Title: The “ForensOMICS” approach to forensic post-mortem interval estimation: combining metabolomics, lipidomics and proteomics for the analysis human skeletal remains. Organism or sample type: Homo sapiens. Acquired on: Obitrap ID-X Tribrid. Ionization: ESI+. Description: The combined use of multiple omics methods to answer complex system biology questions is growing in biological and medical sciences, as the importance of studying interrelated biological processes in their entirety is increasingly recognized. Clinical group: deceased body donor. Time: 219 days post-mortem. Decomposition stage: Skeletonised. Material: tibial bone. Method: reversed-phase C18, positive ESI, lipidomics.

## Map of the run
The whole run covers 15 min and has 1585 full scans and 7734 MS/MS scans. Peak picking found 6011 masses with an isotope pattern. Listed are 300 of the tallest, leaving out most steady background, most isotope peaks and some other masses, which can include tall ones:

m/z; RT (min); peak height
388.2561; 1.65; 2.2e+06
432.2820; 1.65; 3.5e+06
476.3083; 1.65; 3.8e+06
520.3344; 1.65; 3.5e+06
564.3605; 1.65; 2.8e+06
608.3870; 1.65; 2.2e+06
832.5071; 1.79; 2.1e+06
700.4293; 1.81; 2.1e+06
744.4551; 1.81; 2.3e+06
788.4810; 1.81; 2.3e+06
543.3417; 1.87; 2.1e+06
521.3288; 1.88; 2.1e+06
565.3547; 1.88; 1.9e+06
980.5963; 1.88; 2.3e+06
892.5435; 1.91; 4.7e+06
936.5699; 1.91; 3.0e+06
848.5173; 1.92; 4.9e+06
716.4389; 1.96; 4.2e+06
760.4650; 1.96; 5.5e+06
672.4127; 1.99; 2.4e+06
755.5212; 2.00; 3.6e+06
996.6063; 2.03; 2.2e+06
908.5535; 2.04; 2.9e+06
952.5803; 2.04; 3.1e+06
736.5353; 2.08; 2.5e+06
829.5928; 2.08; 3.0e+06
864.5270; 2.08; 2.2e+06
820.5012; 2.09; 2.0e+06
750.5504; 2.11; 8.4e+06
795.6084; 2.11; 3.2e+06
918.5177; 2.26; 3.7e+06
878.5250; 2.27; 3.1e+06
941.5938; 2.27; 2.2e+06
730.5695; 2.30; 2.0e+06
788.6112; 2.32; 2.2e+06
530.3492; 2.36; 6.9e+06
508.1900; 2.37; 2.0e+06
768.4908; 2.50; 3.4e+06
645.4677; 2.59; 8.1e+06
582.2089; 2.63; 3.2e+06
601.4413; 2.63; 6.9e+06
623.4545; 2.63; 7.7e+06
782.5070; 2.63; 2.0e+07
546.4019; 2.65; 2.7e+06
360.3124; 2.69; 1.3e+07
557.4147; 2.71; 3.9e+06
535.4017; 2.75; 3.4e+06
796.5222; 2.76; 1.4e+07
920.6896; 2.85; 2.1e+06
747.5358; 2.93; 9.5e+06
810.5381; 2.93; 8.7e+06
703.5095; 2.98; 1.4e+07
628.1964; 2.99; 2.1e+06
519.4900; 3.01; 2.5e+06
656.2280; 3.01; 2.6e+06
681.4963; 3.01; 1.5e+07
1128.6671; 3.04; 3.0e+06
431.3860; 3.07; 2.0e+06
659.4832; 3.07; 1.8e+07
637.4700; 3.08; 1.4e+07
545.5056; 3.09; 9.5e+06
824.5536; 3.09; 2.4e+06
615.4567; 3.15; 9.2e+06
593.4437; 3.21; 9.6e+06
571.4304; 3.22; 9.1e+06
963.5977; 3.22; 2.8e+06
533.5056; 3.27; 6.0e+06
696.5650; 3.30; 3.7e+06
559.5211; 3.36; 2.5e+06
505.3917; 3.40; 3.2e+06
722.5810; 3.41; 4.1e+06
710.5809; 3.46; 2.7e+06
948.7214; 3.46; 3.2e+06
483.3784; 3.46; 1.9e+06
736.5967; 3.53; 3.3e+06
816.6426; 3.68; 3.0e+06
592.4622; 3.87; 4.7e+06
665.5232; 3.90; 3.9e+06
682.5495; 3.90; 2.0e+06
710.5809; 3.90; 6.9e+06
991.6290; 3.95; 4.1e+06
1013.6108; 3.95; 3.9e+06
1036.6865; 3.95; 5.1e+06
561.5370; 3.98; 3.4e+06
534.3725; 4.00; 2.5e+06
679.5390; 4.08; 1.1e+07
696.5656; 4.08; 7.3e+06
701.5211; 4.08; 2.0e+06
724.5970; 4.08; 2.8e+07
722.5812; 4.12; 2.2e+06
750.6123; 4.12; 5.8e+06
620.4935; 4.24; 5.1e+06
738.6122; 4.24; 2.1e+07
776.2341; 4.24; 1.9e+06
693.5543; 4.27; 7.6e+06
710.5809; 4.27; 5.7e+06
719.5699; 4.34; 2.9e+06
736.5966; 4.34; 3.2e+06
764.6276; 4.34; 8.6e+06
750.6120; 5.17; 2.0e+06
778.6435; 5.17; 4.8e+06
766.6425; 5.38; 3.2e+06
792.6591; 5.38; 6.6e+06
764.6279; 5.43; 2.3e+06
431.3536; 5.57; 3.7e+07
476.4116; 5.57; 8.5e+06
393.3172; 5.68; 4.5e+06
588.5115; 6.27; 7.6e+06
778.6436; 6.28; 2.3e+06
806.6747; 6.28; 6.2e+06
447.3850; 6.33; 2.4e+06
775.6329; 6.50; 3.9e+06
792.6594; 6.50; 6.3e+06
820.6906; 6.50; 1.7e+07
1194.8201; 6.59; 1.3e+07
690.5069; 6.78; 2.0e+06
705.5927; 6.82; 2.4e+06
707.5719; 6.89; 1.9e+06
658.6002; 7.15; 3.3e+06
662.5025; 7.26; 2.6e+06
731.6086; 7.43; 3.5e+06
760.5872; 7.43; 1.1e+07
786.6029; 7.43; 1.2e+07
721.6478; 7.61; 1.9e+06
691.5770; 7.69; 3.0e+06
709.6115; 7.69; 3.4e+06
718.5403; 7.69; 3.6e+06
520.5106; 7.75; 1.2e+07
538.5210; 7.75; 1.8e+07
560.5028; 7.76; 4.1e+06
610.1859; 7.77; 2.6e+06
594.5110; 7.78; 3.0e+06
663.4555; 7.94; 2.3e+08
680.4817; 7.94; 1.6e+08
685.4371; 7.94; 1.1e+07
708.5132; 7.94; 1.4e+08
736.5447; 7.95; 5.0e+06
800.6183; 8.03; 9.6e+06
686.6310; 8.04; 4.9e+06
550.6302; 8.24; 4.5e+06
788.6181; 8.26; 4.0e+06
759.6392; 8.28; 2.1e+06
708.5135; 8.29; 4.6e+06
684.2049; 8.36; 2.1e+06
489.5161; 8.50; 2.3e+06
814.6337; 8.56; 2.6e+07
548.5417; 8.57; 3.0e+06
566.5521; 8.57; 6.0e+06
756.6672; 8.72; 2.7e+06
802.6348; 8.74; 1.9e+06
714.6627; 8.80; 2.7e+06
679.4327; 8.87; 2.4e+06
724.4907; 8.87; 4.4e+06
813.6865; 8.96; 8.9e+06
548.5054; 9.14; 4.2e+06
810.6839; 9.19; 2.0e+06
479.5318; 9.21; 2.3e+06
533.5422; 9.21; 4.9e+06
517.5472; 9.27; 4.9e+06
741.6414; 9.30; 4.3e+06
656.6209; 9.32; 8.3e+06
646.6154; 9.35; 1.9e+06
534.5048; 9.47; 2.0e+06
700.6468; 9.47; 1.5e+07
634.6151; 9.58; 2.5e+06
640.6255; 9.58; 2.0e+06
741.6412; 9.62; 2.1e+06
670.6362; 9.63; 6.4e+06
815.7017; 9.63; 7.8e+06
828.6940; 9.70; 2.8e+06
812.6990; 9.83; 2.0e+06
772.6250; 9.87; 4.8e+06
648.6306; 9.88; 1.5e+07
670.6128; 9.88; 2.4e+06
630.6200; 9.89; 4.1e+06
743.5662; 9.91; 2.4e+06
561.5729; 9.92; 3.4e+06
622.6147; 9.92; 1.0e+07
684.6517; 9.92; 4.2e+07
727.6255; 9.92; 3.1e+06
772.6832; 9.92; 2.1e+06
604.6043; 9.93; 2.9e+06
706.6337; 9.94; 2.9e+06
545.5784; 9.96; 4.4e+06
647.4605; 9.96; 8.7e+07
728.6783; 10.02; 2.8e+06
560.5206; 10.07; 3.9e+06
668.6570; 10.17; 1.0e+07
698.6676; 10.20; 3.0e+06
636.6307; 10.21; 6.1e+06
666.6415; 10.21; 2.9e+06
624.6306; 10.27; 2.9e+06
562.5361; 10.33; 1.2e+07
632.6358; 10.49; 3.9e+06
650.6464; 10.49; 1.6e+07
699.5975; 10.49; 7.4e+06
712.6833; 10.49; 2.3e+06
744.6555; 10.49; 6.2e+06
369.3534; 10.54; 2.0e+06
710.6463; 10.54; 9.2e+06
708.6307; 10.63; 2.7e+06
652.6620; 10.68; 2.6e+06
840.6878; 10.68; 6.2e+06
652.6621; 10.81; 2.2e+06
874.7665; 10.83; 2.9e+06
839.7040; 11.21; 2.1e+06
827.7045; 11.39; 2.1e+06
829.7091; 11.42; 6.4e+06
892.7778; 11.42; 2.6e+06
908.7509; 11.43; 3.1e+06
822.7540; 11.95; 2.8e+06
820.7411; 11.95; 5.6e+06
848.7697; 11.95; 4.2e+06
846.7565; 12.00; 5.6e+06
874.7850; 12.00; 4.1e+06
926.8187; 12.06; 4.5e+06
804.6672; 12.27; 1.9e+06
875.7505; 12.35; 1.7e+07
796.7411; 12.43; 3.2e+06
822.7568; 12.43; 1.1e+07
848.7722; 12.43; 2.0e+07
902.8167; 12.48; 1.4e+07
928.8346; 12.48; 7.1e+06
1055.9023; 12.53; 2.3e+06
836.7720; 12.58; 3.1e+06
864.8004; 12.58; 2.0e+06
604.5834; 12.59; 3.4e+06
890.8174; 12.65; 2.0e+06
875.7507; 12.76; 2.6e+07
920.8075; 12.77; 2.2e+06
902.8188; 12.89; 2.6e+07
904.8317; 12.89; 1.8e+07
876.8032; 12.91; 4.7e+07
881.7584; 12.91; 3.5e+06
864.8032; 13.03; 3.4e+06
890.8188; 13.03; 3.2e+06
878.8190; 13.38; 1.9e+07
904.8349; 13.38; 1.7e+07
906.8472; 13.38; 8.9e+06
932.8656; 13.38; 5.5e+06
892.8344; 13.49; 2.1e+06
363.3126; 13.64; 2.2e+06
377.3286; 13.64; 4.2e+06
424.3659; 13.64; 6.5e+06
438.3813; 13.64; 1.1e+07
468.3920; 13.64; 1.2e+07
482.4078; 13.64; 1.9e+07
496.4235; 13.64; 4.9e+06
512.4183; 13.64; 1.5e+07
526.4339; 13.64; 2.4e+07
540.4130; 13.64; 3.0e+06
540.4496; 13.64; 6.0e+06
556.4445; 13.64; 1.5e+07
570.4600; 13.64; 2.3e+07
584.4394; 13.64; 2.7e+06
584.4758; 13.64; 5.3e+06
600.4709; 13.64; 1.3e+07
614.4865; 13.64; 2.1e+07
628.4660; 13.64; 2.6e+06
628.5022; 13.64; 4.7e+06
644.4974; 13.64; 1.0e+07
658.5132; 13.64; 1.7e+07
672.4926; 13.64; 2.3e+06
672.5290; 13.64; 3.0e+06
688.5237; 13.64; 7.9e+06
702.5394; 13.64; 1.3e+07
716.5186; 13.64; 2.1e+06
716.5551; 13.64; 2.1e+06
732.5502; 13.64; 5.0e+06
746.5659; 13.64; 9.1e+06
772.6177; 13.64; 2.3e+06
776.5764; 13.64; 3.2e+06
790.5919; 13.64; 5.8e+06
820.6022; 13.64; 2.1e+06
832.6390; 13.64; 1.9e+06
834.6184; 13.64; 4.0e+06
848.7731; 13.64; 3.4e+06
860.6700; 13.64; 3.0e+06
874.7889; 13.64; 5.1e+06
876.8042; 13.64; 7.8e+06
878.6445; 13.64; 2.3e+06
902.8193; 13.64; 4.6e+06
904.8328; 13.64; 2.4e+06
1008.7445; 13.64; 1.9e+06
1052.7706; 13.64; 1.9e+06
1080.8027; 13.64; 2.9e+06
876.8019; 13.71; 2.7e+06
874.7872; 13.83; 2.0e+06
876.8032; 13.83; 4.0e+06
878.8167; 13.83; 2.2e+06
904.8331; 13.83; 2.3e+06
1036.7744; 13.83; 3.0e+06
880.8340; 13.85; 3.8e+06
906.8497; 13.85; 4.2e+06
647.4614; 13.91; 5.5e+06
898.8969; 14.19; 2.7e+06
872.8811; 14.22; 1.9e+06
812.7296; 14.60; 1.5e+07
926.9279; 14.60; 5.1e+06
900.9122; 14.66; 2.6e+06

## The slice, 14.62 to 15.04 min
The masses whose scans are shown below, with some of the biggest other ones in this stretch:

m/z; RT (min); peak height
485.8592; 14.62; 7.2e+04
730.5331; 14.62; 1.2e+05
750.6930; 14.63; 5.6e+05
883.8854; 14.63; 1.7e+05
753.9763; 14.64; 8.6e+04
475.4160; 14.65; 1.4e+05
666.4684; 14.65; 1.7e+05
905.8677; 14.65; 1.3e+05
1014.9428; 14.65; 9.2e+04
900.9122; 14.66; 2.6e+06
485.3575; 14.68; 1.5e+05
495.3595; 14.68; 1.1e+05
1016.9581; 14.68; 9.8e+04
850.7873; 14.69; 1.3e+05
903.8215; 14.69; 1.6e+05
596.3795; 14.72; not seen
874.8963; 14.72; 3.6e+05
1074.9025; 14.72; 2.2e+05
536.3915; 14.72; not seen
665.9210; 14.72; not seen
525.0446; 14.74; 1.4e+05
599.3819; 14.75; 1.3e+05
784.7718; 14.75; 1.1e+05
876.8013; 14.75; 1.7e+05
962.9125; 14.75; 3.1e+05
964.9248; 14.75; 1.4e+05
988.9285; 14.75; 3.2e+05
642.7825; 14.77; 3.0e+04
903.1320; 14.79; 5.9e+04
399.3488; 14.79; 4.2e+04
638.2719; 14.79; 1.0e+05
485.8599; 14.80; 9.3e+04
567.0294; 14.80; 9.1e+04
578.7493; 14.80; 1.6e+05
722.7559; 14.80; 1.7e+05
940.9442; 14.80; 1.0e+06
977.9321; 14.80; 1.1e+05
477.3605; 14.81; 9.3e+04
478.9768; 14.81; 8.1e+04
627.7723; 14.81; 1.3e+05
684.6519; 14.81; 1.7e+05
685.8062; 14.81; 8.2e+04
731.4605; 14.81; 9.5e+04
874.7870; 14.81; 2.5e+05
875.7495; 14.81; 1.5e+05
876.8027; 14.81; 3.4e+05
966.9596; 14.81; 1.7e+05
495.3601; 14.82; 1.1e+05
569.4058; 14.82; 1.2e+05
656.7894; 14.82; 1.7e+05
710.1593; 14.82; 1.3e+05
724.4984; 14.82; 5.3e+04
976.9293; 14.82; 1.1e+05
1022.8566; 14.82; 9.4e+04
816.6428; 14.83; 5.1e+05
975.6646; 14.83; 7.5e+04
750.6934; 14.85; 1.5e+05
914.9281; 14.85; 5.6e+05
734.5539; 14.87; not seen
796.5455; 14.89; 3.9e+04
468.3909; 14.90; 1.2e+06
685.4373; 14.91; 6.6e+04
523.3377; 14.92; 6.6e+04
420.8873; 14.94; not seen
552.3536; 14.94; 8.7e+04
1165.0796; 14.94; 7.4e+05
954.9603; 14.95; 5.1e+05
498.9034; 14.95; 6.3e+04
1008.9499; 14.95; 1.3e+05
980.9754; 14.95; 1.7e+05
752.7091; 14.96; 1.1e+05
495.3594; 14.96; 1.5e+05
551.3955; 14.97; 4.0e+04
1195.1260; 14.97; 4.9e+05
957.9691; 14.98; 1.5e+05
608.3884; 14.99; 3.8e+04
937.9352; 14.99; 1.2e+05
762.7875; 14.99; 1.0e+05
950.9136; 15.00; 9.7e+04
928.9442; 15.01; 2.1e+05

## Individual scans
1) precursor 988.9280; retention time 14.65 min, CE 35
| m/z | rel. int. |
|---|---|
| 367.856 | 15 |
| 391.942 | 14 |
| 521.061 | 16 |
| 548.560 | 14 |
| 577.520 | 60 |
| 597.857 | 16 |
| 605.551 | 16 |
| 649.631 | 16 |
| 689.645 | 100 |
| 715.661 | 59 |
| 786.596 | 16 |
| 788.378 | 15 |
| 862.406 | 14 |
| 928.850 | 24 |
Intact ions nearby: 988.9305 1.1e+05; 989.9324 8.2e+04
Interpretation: Lipid: TG 60:2 (C63H118O6, [M+NH4]+).
Peak assignments:
577.520: C37H69O4+
605.551: C39H73O4+
689.645: C45H85O4+
715.661: C47H87O4+

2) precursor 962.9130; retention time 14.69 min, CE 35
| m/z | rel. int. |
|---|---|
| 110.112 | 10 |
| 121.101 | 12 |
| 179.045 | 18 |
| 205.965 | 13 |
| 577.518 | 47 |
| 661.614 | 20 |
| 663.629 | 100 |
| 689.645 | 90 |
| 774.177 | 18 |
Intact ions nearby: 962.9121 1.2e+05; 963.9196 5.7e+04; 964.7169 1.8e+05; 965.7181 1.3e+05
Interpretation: Level 3: TG 58:1 | C61H116O6 | [M+NH4]+.
Peak assignments:
121.101: C9H13+
577.518: C37H69O4+
661.614: C43H81O4+
663.629: C43H83O4+
689.645: C45H85O4+

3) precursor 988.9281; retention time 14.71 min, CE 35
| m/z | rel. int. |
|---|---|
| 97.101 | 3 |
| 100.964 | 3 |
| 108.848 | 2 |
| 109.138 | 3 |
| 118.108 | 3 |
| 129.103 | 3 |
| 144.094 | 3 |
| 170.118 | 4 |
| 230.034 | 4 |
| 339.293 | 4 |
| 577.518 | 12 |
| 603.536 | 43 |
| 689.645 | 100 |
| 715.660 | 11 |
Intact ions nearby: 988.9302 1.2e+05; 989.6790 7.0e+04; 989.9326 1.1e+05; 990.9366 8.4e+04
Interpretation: Level 3: TG 60:2 | C63H118O6 | [M+NH4]+.
Peak assignments:
577.518: C37H69O4+
603.536: C39H71O4+
689.645: C45H85O4+
715.660: C47H87O4+

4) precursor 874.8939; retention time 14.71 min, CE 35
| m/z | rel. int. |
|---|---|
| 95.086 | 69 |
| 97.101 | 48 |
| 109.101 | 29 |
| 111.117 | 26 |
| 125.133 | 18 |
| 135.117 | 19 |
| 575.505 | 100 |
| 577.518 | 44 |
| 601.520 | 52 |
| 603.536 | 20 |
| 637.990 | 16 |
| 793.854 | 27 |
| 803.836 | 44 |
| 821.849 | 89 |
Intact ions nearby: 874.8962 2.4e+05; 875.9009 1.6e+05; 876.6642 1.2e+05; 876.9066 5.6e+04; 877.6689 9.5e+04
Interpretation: Fragments with one fitting formula: 135.117 C10H15+, 125.133 C9H17+, 111.117 C8H15+, 109.101 C8H13+, 97.101 C7H13+, 95.086 C7H11+.

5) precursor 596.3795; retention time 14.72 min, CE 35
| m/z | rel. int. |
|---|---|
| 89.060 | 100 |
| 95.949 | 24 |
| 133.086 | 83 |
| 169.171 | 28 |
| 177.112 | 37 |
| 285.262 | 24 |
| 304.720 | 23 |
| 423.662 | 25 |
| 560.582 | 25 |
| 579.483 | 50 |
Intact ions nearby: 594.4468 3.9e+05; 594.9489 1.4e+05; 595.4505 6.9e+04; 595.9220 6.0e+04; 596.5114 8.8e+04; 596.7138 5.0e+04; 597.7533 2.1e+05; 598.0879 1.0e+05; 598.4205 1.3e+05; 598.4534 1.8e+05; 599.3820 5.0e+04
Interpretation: Fragments with one fitting formula: 89.060 C4H9O2+.

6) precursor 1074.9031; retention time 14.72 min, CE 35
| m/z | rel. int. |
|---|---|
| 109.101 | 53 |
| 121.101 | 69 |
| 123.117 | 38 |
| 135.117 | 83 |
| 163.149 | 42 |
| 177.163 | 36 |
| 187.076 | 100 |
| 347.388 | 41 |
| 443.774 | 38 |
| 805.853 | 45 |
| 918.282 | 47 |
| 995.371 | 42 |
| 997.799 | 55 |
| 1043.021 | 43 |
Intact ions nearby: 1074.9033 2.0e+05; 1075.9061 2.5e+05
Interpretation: Fragments with one fitting formula: 163.149 C12H19+, 135.117 C10H15+, 123.117 C9H15+, 121.101 C9H13+, 109.101 C8H13+.

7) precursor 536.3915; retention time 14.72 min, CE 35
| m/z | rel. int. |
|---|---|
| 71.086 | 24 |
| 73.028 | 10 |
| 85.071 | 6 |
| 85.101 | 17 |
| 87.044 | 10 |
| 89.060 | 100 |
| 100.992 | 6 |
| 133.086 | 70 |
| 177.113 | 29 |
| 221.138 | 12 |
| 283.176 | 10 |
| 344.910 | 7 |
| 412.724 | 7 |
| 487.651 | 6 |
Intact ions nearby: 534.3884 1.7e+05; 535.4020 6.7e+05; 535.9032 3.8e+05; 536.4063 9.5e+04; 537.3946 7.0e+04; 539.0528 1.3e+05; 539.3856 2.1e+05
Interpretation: Fragments with one fitting formula: 89.060 C4H9O2+, 87.044 C4H7O2+, 85.101 C6H13+, 73.028 C3H5O2+, 71.086 C5H11+. Tentative formulas, best first: C26H54N3O8+, score 0.14.

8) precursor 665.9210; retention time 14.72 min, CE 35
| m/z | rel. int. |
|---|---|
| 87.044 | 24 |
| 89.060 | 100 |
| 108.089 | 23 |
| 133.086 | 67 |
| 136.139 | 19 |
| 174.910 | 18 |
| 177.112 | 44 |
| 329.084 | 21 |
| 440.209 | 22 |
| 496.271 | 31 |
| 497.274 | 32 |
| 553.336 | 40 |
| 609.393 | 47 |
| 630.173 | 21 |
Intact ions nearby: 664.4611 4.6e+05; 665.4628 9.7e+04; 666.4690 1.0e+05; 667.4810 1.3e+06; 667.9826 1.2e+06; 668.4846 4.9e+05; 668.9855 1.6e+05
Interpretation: Fragments with one fitting formula: 89.060 C4H9O2+, 87.044 C4H7O2+.

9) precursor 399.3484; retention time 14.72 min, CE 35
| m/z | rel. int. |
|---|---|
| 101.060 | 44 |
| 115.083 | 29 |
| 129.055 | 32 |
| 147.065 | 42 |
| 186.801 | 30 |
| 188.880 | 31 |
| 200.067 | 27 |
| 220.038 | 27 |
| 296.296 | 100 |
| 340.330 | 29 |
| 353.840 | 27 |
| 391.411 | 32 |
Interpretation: Ion formula probably C24H47O4+. This scan alone may not settle the call.

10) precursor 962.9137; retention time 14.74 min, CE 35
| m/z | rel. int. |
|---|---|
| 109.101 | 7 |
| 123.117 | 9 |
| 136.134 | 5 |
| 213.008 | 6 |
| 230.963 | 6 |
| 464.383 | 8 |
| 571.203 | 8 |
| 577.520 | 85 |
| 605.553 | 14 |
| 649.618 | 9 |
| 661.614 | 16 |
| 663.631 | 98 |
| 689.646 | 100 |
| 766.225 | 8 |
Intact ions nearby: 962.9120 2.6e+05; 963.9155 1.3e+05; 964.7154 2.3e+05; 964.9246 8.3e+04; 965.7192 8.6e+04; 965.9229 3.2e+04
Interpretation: triacylglycerol; TG 58:1; C61H116O6; [M+NH4]+.
Peak assignments:
109.101: C8H13+
123.117: C9H15+
577.520: C37H69O4+
661.614: C43H81O4+
663.631: C43H83O4+
689.646: C45H85O4+

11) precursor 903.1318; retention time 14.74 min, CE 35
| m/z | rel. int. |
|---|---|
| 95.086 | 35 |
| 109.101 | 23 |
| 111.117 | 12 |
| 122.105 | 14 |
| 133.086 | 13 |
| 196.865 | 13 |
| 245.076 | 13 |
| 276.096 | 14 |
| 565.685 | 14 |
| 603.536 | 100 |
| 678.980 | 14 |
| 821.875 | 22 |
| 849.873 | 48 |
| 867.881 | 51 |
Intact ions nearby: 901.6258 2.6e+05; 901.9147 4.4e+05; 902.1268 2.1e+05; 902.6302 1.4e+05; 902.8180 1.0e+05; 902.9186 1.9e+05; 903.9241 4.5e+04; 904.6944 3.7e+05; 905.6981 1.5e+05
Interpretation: Fragments with one fitting formula: 111.117 C8H15+, 109.101 C8H13+, 95.086 C7H11+.

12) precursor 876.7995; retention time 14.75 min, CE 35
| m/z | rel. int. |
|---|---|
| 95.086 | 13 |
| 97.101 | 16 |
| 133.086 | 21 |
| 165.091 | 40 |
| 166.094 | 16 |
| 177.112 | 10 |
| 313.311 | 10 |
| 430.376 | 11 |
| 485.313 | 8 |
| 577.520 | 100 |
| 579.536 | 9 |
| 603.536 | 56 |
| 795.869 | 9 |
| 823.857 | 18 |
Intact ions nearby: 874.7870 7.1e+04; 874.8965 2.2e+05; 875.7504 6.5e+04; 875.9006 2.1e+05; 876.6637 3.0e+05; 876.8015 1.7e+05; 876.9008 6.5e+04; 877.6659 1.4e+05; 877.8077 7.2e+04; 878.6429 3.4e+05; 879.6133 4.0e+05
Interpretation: C55H106NO6+; most likely C55H102O6 as [M+NH4]+. No structure assigned.
Peak assignments:
95.086: C7H11+
97.101: C7H13+
165.091: C10H13O2+
313.311: C20H41O2+
577.520: C37H69O4+
579.536: C37H71O4+
603.536: C39H71O4+

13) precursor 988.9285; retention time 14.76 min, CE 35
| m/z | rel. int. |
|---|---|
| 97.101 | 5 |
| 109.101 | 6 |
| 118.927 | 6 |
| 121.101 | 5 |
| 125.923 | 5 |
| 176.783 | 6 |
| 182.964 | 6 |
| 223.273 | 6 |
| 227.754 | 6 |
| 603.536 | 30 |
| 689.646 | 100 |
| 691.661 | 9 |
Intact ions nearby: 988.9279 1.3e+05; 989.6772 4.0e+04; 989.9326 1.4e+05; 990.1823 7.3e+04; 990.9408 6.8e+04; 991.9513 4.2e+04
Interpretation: triacylglycerol; TG 60:2; C63H118O6; [M+NH4]+.
Peak assignments:
97.101: C7H13+
109.101: C8H13+
121.101: C9H13+
603.536: C39H71O4+
689.646: C45H85O4+
691.661: C45H87O4+

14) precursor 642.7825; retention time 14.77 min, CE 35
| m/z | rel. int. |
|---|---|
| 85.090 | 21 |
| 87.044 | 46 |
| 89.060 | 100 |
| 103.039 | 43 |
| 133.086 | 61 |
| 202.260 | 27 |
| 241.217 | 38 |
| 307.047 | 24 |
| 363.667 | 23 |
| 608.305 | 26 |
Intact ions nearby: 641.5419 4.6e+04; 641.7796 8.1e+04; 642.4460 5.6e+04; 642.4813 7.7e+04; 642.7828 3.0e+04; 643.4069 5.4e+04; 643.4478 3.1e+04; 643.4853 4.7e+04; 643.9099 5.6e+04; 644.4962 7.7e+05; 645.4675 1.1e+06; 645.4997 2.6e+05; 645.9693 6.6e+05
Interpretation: Fragments with one fitting formula: 103.039 C4H7O3+, 89.060 C4H9O2+, 87.044 C4H7O2+. The spectrum may be mixed.

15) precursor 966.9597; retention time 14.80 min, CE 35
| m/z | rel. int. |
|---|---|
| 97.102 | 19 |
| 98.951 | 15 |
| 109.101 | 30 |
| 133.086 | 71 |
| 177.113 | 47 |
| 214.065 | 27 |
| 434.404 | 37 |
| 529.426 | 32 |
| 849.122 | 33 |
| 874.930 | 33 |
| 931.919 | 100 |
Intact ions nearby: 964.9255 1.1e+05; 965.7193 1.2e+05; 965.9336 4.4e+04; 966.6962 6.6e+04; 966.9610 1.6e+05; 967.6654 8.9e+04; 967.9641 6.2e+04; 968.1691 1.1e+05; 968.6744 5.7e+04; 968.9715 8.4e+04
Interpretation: Mass differences fit H2O + NH3 to 931.919. Fragments with one fitting formula: 109.101 C8H13+, 97.102 C7H13+.

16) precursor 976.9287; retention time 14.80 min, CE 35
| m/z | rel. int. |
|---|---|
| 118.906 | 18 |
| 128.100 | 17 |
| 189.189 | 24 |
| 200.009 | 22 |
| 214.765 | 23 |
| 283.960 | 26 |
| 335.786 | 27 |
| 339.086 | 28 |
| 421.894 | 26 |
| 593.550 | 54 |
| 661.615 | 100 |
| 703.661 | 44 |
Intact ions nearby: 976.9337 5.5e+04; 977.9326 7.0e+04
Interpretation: Lipid: TG 59:1 (C62H118O6, [M+NH4]+).
Peak assignments:
593.550: C38H73O4+
661.615: C43H81O4+
703.661: C46H87O4+

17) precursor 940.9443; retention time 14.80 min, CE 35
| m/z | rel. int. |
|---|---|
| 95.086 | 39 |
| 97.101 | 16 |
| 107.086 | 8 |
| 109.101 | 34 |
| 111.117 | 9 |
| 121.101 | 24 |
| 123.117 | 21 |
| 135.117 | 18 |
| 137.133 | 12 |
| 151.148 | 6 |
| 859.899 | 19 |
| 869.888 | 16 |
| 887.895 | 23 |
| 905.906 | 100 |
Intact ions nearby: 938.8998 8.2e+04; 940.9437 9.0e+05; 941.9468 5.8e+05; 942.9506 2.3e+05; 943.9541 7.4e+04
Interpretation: Mass differences fit H2O + NH3 to 905.906. Fragments with one fitting formula: 151.148 C11H19+, 137.133 C10H17+, 135.117 C10H15+, 123.117 C9H15+, 121.101 C9H13+, 111.117 C8H15+, 109.101 C8H13+, 107.086 C8H11+, 97.101 C7H13+, 95.086 C7H11+.

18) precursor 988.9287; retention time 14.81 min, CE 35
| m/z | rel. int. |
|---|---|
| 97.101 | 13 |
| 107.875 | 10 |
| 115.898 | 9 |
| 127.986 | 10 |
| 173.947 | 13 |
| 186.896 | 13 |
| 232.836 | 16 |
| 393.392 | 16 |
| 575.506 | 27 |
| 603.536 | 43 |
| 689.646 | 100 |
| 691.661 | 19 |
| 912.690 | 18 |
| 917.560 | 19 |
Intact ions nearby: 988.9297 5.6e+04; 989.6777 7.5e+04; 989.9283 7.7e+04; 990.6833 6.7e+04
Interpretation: Level 3: TG 60:2 | C63H118O6 | [M+NH4]+.
Peak assignments:
97.101: C7H13+
575.506: C37H67O4+
603.536: C39H71O4+
689.646: C45H85O4+
691.661: C45H87O4+

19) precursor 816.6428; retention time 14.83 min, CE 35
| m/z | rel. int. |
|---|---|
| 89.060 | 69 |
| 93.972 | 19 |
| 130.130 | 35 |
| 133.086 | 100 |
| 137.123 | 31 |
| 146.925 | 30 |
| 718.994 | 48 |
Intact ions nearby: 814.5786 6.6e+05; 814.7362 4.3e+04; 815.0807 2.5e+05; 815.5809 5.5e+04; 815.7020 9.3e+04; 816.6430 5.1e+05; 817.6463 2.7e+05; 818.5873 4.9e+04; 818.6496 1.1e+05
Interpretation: Ion formula probably C42H90NO13+.
Peak assignments:
89.060: C4H9O2+
Chance of each structure for C42H86O13 [M+NH4]+:
CCCCCCCCCCCCCCCCCCOCCOCCOCCOCCOCCOCCOCCOCCOCCOCCOCCOCCO, p=21%
none of these, p=79%

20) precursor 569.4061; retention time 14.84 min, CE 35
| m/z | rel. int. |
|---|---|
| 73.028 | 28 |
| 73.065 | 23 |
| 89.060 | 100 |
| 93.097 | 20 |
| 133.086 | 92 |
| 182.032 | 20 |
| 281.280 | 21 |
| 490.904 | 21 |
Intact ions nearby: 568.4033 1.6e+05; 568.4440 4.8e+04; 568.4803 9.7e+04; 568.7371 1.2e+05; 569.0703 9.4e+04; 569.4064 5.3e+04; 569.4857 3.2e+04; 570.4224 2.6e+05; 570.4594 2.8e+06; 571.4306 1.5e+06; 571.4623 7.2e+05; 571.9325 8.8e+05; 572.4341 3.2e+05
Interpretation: Ion formula probably C32H57O8+. The spectrum may be mixed.
Peak assignments:
73.028: C3H5O2+
73.065: C4H9O+
Chance of each structure for C32H56O8 [M+H]+:
CC(CCC(=O)OCCOCCOCCOCCO)C1CCC2C3CC(O)C4CC(O)CCC4(C)C3CCC12C, p=7%
CC(CCC(=O)OCCOCCOCCOCCO)C1CCC2C3C(O)CC4CC(O)CCC4(C)C3CCC12C, p=4%
none of these, p=89%

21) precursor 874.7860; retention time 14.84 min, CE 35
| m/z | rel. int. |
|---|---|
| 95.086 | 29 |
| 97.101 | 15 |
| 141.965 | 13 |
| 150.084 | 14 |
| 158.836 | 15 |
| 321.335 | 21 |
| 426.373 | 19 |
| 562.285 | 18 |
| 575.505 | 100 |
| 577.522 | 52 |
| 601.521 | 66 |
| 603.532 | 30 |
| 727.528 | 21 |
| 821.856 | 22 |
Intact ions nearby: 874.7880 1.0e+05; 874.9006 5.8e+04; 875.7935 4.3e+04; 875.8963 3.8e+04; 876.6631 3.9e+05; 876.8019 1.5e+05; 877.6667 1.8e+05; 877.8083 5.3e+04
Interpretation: Lipid: TG 52:3 (C55H100O6, [M+NH4]+).
Peak assignments:
95.086: C7H11+
97.101: C7H13+
426.373: C29H48NO+
575.505: C37H67O4+
577.522: C37H69O4+
601.521: C39H69O4+

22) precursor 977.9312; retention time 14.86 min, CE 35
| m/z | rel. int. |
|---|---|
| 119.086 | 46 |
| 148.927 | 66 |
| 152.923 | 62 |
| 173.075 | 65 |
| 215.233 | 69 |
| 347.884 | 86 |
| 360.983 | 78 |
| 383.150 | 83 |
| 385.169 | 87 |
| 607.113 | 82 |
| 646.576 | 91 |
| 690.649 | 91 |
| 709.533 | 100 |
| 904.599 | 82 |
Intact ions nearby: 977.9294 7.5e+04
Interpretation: Ion formula probably C62H122NO6+. What was isolated is the M+1 isotope of that ion.

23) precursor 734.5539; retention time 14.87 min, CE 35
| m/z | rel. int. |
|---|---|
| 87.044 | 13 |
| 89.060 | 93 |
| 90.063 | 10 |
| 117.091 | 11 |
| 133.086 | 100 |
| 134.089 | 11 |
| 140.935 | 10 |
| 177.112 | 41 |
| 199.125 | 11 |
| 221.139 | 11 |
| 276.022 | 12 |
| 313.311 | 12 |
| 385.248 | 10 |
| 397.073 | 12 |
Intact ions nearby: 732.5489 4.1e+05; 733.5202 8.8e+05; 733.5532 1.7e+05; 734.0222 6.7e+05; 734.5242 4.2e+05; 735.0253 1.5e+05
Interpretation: Fragments with one fitting formula: 117.091 C6H13O2+, 89.060 C4H9O2+, 87.044 C4H7O2+.

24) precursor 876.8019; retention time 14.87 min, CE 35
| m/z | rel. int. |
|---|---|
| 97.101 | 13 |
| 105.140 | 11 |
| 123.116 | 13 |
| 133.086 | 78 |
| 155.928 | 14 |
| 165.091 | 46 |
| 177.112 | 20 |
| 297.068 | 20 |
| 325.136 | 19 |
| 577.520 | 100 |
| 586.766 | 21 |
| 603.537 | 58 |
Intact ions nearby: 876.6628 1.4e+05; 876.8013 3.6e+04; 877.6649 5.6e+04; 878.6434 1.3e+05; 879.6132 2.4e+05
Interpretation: C55H106NO6+; most likely C55H102O6 as [M+NH4]+. No structure assigned.
Peak assignments:
97.101: C7H13+
123.116: C9H15+
165.091: C10H13O2+
577.520: C37H69O4+
603.537: C39H71O4+

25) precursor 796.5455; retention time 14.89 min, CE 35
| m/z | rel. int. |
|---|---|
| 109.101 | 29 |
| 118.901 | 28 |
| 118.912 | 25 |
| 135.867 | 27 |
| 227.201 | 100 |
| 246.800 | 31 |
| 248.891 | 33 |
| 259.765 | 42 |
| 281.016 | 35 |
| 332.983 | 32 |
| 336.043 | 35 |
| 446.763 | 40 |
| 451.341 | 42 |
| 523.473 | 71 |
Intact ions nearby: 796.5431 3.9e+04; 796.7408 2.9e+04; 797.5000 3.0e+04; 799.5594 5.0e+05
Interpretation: Fragments with one fitting formula: 109.101 C8H13+.

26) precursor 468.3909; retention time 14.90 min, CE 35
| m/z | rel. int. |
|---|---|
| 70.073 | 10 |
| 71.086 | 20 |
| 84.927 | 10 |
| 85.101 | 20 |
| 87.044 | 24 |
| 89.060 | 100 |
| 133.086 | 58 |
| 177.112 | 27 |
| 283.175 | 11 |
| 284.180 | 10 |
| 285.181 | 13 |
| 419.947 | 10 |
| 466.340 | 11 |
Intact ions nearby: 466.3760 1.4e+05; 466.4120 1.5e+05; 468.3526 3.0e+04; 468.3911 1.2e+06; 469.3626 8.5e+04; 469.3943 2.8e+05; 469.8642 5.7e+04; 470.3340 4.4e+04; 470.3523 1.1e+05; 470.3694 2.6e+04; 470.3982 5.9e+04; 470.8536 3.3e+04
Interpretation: C24H54NO7+; most likely C24H50O7 as [M+NH4]+. No structure assigned.
Peak assignments:
71.086: C5H11+
85.101: C6H13+
87.044: C4H7O2+
283.175: C12H27O7+
Chance of each structure for C24H50O7 [M+NH4]+:
Hexaethylene glycol monododecyl ether, CCCCCCCCCCCCOCCOCCOCCOCCOCCOCCO, p=9%
CCCCCCCCCCC(C)OCCOCCOCCOCCOCCOCCO (in silico), p=5%
CCCCCCCC(CCCC)OCCOCCOCCOCCOCCOCCO, p=4%
none of these, p=82%

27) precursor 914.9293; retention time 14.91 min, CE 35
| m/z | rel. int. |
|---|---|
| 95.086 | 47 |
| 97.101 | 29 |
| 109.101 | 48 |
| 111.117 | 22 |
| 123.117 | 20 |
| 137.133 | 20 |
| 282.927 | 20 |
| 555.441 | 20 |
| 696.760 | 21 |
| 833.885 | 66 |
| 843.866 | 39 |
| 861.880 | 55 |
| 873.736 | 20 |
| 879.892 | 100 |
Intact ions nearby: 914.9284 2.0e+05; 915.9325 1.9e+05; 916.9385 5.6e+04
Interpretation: Ion formula probably C61H120NO3+.
Peak assignments:
95.086: C7H11+
97.101: C7H13+
109.101: C8H13+
111.117: C8H15+
123.117: C9H15+
137.133: C10H17+
833.885: C60H113+
861.880: C61H113O+ loss of 2 H2O + NH3
879.892: C61H115O2+ loss of H2O + NH3
Chance of each structure for C61H116O3 [M+NH4]+:
C=C1C(=O)OC(C)(CCCCCCCCCCCCCCCCCCCCCCCCCCCCCCCCCCCCCCCCCCCC=CCCCCCCCCCC)C1O (in silico), p=17%
none of these, p=83%

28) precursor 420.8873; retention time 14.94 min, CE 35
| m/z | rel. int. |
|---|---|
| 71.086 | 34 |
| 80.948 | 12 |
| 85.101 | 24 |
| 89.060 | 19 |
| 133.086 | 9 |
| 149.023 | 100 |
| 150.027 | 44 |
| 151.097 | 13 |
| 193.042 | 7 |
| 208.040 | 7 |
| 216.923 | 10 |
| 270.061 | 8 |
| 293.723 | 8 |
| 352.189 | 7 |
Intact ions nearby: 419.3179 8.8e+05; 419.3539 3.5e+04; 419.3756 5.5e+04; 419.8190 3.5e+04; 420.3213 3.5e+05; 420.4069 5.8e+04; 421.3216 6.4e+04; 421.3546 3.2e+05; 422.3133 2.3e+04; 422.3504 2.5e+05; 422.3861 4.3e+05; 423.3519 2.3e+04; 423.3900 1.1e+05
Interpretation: Fragments with one fitting formula: 151.097 C6H15O4+, 89.060 C4H9O2+, 85.101 C6H13+, 71.086 C5H11+.

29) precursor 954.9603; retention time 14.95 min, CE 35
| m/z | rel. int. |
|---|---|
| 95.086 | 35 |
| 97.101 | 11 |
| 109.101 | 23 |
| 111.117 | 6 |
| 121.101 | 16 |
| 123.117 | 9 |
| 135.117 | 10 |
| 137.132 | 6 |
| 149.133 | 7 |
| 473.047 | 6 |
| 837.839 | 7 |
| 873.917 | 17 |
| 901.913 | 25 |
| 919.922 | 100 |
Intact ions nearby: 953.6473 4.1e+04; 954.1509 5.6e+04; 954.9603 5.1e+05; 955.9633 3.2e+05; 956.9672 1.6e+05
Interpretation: Mass differences fit H2O + NH3 to 919.922. Fragments with one fitting formula: 149.133 C11H17+, 137.132 C10H17+, 135.117 C10H15+, 123.117 C9H15+, 121.101 C9H13+, 111.117 C8H15+, 109.101 C8H13+, 97.101 C7H13+, 95.086 C7H11+.

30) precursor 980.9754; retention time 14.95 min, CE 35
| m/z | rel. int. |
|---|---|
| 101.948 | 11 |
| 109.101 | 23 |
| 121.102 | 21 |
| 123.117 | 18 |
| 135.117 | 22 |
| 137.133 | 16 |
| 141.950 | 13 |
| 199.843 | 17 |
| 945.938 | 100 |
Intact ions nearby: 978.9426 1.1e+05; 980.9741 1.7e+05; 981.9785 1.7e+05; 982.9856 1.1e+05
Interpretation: Mass differences fit H2O + NH3 to 945.938. Fragments with one fitting formula: 137.133 C10H17+, 135.117 C10H15+, 123.117 C9H15+, 121.102 C9H13+, 109.101 C8H13+.

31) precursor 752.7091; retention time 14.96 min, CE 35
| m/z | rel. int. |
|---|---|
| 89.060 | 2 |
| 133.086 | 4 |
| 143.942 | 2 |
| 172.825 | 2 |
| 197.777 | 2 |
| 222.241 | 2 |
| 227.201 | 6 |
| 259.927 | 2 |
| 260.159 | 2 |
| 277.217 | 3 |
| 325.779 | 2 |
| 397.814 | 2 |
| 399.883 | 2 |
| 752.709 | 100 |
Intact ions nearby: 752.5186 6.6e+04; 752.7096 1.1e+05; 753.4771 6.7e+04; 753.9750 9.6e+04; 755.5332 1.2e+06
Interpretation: Fragments with one fitting formula: 89.060 C4H9O2+.

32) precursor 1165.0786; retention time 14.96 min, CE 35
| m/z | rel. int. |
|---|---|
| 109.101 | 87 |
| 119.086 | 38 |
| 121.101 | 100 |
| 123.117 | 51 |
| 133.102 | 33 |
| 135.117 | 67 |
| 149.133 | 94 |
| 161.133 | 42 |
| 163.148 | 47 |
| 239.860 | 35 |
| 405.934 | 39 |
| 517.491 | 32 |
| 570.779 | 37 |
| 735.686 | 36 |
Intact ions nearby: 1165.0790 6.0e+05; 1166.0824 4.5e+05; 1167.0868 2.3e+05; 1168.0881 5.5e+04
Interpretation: Fragments with one fitting formula: 163.148 C12H19+, 161.133 C12H17+, 149.133 C11H17+, 135.117 C10H15+, 123.117 C9H15+, 121.101 C9H13+, 119.086 C9H11+, 109.101 C8H13+.

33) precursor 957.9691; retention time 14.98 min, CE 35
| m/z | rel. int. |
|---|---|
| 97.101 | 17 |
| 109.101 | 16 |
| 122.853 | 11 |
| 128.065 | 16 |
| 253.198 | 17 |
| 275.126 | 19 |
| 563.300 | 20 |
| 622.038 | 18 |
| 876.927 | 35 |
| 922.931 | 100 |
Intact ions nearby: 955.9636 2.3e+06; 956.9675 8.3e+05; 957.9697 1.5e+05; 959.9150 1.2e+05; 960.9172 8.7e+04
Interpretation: Mass differences fit H2O + NH3 to 922.931. Fragments with one fitting formula: 109.101 C8H13+, 97.101 C7H13+.

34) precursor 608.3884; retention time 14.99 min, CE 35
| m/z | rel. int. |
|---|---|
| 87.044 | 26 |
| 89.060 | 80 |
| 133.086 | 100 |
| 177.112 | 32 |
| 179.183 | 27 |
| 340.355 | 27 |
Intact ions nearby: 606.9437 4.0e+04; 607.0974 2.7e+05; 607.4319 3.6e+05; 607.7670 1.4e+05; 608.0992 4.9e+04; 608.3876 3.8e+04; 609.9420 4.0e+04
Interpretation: HO-PEG13-OH, OCCOCCOCCOCCOCCOCCOCCOCCOCCOCCOCCOCCOCCO or a close isomer (C26H54O14, [M+NH4]+). Class: Organooxygen compounds.
Peak assignments:
87.044: C4H7O2+
89.060: C4H9O2+
177.112: C8H17O4+
Chance of each structure for C26H54O14 [M+NH4]+:
HO-PEG13-OH, OCCOCCOCCOCCOCCOCCOCCOCCOCCOCCOCCOCCOCCO, p=47%
none of these, p=53%

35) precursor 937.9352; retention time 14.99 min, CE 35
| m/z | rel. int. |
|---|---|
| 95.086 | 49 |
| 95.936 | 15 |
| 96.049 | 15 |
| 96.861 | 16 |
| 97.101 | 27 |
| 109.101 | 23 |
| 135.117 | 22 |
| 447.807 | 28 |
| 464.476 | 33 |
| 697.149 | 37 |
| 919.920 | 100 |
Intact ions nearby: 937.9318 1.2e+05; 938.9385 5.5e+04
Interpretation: Fragments with one fitting formula: 135.117 C10H15+, 109.101 C8H13+, 97.101 C7H13+, 95.086 C7H11+.

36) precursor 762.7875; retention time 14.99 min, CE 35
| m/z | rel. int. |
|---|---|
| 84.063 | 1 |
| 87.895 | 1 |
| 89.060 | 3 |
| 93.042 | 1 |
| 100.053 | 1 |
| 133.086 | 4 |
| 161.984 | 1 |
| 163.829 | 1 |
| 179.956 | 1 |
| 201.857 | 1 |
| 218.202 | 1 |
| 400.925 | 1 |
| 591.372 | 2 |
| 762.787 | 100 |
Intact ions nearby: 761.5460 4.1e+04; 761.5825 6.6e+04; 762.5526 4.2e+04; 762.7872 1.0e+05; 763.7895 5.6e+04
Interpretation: Fragments with one fitting formula: 89.060 C4H9O2+.

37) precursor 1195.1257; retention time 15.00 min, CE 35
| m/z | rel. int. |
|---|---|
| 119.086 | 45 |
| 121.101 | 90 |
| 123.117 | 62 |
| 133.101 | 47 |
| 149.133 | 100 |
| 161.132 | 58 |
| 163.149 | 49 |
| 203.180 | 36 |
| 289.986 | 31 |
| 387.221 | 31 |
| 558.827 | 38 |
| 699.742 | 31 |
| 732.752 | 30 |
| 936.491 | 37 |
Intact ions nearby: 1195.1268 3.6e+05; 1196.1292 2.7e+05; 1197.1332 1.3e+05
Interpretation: Fragments with one fitting formula: 163.149 C12H19+, 161.132 C12H17+, 149.133 C11H17+, 123.117 C9H15+, 121.101 C9H13+, 119.086 C9H11+.

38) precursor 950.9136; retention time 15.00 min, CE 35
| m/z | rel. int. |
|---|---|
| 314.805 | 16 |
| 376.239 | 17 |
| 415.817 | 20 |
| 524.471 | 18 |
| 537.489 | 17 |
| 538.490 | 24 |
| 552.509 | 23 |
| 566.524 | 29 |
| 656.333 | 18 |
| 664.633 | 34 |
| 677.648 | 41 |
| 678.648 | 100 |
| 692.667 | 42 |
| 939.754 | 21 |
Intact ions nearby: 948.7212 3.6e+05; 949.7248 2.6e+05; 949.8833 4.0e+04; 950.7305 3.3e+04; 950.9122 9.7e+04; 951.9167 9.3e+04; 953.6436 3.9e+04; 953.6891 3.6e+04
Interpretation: Composition C60H120NO6+; not identified further.

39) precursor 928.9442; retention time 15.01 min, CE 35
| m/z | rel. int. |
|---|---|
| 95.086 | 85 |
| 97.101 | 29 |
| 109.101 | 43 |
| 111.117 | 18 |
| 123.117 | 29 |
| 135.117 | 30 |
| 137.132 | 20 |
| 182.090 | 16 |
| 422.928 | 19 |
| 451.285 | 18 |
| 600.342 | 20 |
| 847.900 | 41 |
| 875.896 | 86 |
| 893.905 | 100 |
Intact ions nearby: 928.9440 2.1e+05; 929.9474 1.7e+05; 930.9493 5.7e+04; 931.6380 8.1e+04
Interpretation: Mass differences fit H2O + NH3 to 893.905. Fragments with one fitting formula: 137.132 C10H17+, 135.117 C10H15+, 123.117 C9H15+, 111.117 C8H15+, 109.101 C8H13+, 97.101 C7H13+, 95.086 C7H11+.

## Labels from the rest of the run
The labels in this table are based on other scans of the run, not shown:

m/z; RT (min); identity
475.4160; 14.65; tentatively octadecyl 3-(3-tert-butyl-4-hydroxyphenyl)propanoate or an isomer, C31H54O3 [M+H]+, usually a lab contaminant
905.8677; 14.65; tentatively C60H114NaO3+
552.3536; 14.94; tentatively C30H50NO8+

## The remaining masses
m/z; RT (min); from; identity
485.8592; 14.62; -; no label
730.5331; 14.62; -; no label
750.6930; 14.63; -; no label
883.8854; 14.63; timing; probably [M+H]+ of the molecule that gives 905.8677 (tentatively C60H114O3)
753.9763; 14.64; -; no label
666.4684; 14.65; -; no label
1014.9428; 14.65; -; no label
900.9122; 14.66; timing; probably [M+NH4]+ of the molecule that gives 905.8677 (tentatively C60H114O3)
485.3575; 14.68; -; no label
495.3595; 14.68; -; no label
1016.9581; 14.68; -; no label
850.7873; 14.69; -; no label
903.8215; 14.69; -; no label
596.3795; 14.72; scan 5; no label
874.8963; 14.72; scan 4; no label
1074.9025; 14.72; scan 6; no label
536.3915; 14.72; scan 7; no label
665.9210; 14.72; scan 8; no label
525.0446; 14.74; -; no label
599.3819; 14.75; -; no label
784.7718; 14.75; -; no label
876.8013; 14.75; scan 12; probably C55H102O6 [M+NH4]+
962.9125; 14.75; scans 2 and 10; TG 58:1, C61H116O6 [M+NH4]+
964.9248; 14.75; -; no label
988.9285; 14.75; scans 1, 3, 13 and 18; TG 60:2, C63H118O6 [M+NH4]+
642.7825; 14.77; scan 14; no label
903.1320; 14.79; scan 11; no label
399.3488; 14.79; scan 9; tentatively C24H47O4+
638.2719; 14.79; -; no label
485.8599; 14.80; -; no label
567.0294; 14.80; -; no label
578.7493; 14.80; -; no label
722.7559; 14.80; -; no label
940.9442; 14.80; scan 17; no label
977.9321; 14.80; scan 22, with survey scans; probably an isotope peak of 976.9293
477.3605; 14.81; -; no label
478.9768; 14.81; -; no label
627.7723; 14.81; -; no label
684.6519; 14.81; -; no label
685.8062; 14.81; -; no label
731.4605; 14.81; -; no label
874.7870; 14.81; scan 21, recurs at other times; TG 52:3, C55H100O6 [M+NH4]+ (perhaps background, or a peak's tail)
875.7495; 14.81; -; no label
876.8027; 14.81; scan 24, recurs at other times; probably C55H102O6 [M+NH4]+ (perhaps background, or a peak's tail)
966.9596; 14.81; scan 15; no label
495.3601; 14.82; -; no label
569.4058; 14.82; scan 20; tentatively C32H57O8+ (the spectrum may be mixed)
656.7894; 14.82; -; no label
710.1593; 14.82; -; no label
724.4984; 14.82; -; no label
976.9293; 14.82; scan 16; TG 59:1, C62H118O6 [M+NH4]+
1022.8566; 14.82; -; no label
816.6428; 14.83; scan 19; tentatively C42H90NO13+
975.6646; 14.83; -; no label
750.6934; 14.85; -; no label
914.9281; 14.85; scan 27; tentatively C61H120NO3+
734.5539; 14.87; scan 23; no label
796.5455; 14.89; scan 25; no label
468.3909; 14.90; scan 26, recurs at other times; probably C24H50O7 [M+NH4]+ (perhaps background, or a peak's tail)
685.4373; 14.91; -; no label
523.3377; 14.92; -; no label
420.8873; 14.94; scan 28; no label
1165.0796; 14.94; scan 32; no label
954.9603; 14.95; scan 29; no label
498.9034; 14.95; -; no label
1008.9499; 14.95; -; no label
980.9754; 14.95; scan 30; no label
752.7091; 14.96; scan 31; no label
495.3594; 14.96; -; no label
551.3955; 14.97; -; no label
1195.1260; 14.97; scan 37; no label
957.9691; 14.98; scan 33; no label
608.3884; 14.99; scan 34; HO-PEG13-OH or an isomer, C26H54O14 [M+NH4]+, usually a lab contaminant
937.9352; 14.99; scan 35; no label
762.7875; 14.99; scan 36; no label
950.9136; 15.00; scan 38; probably C60H120NO6+
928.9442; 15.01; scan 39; no label

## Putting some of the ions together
- At 14.65 min, 3 masses probably come from one molecule, C60H114O3: 905.8677 [M+Na]+, 883.8854 [M+H]+ and 900.9122 [M+NH4]+.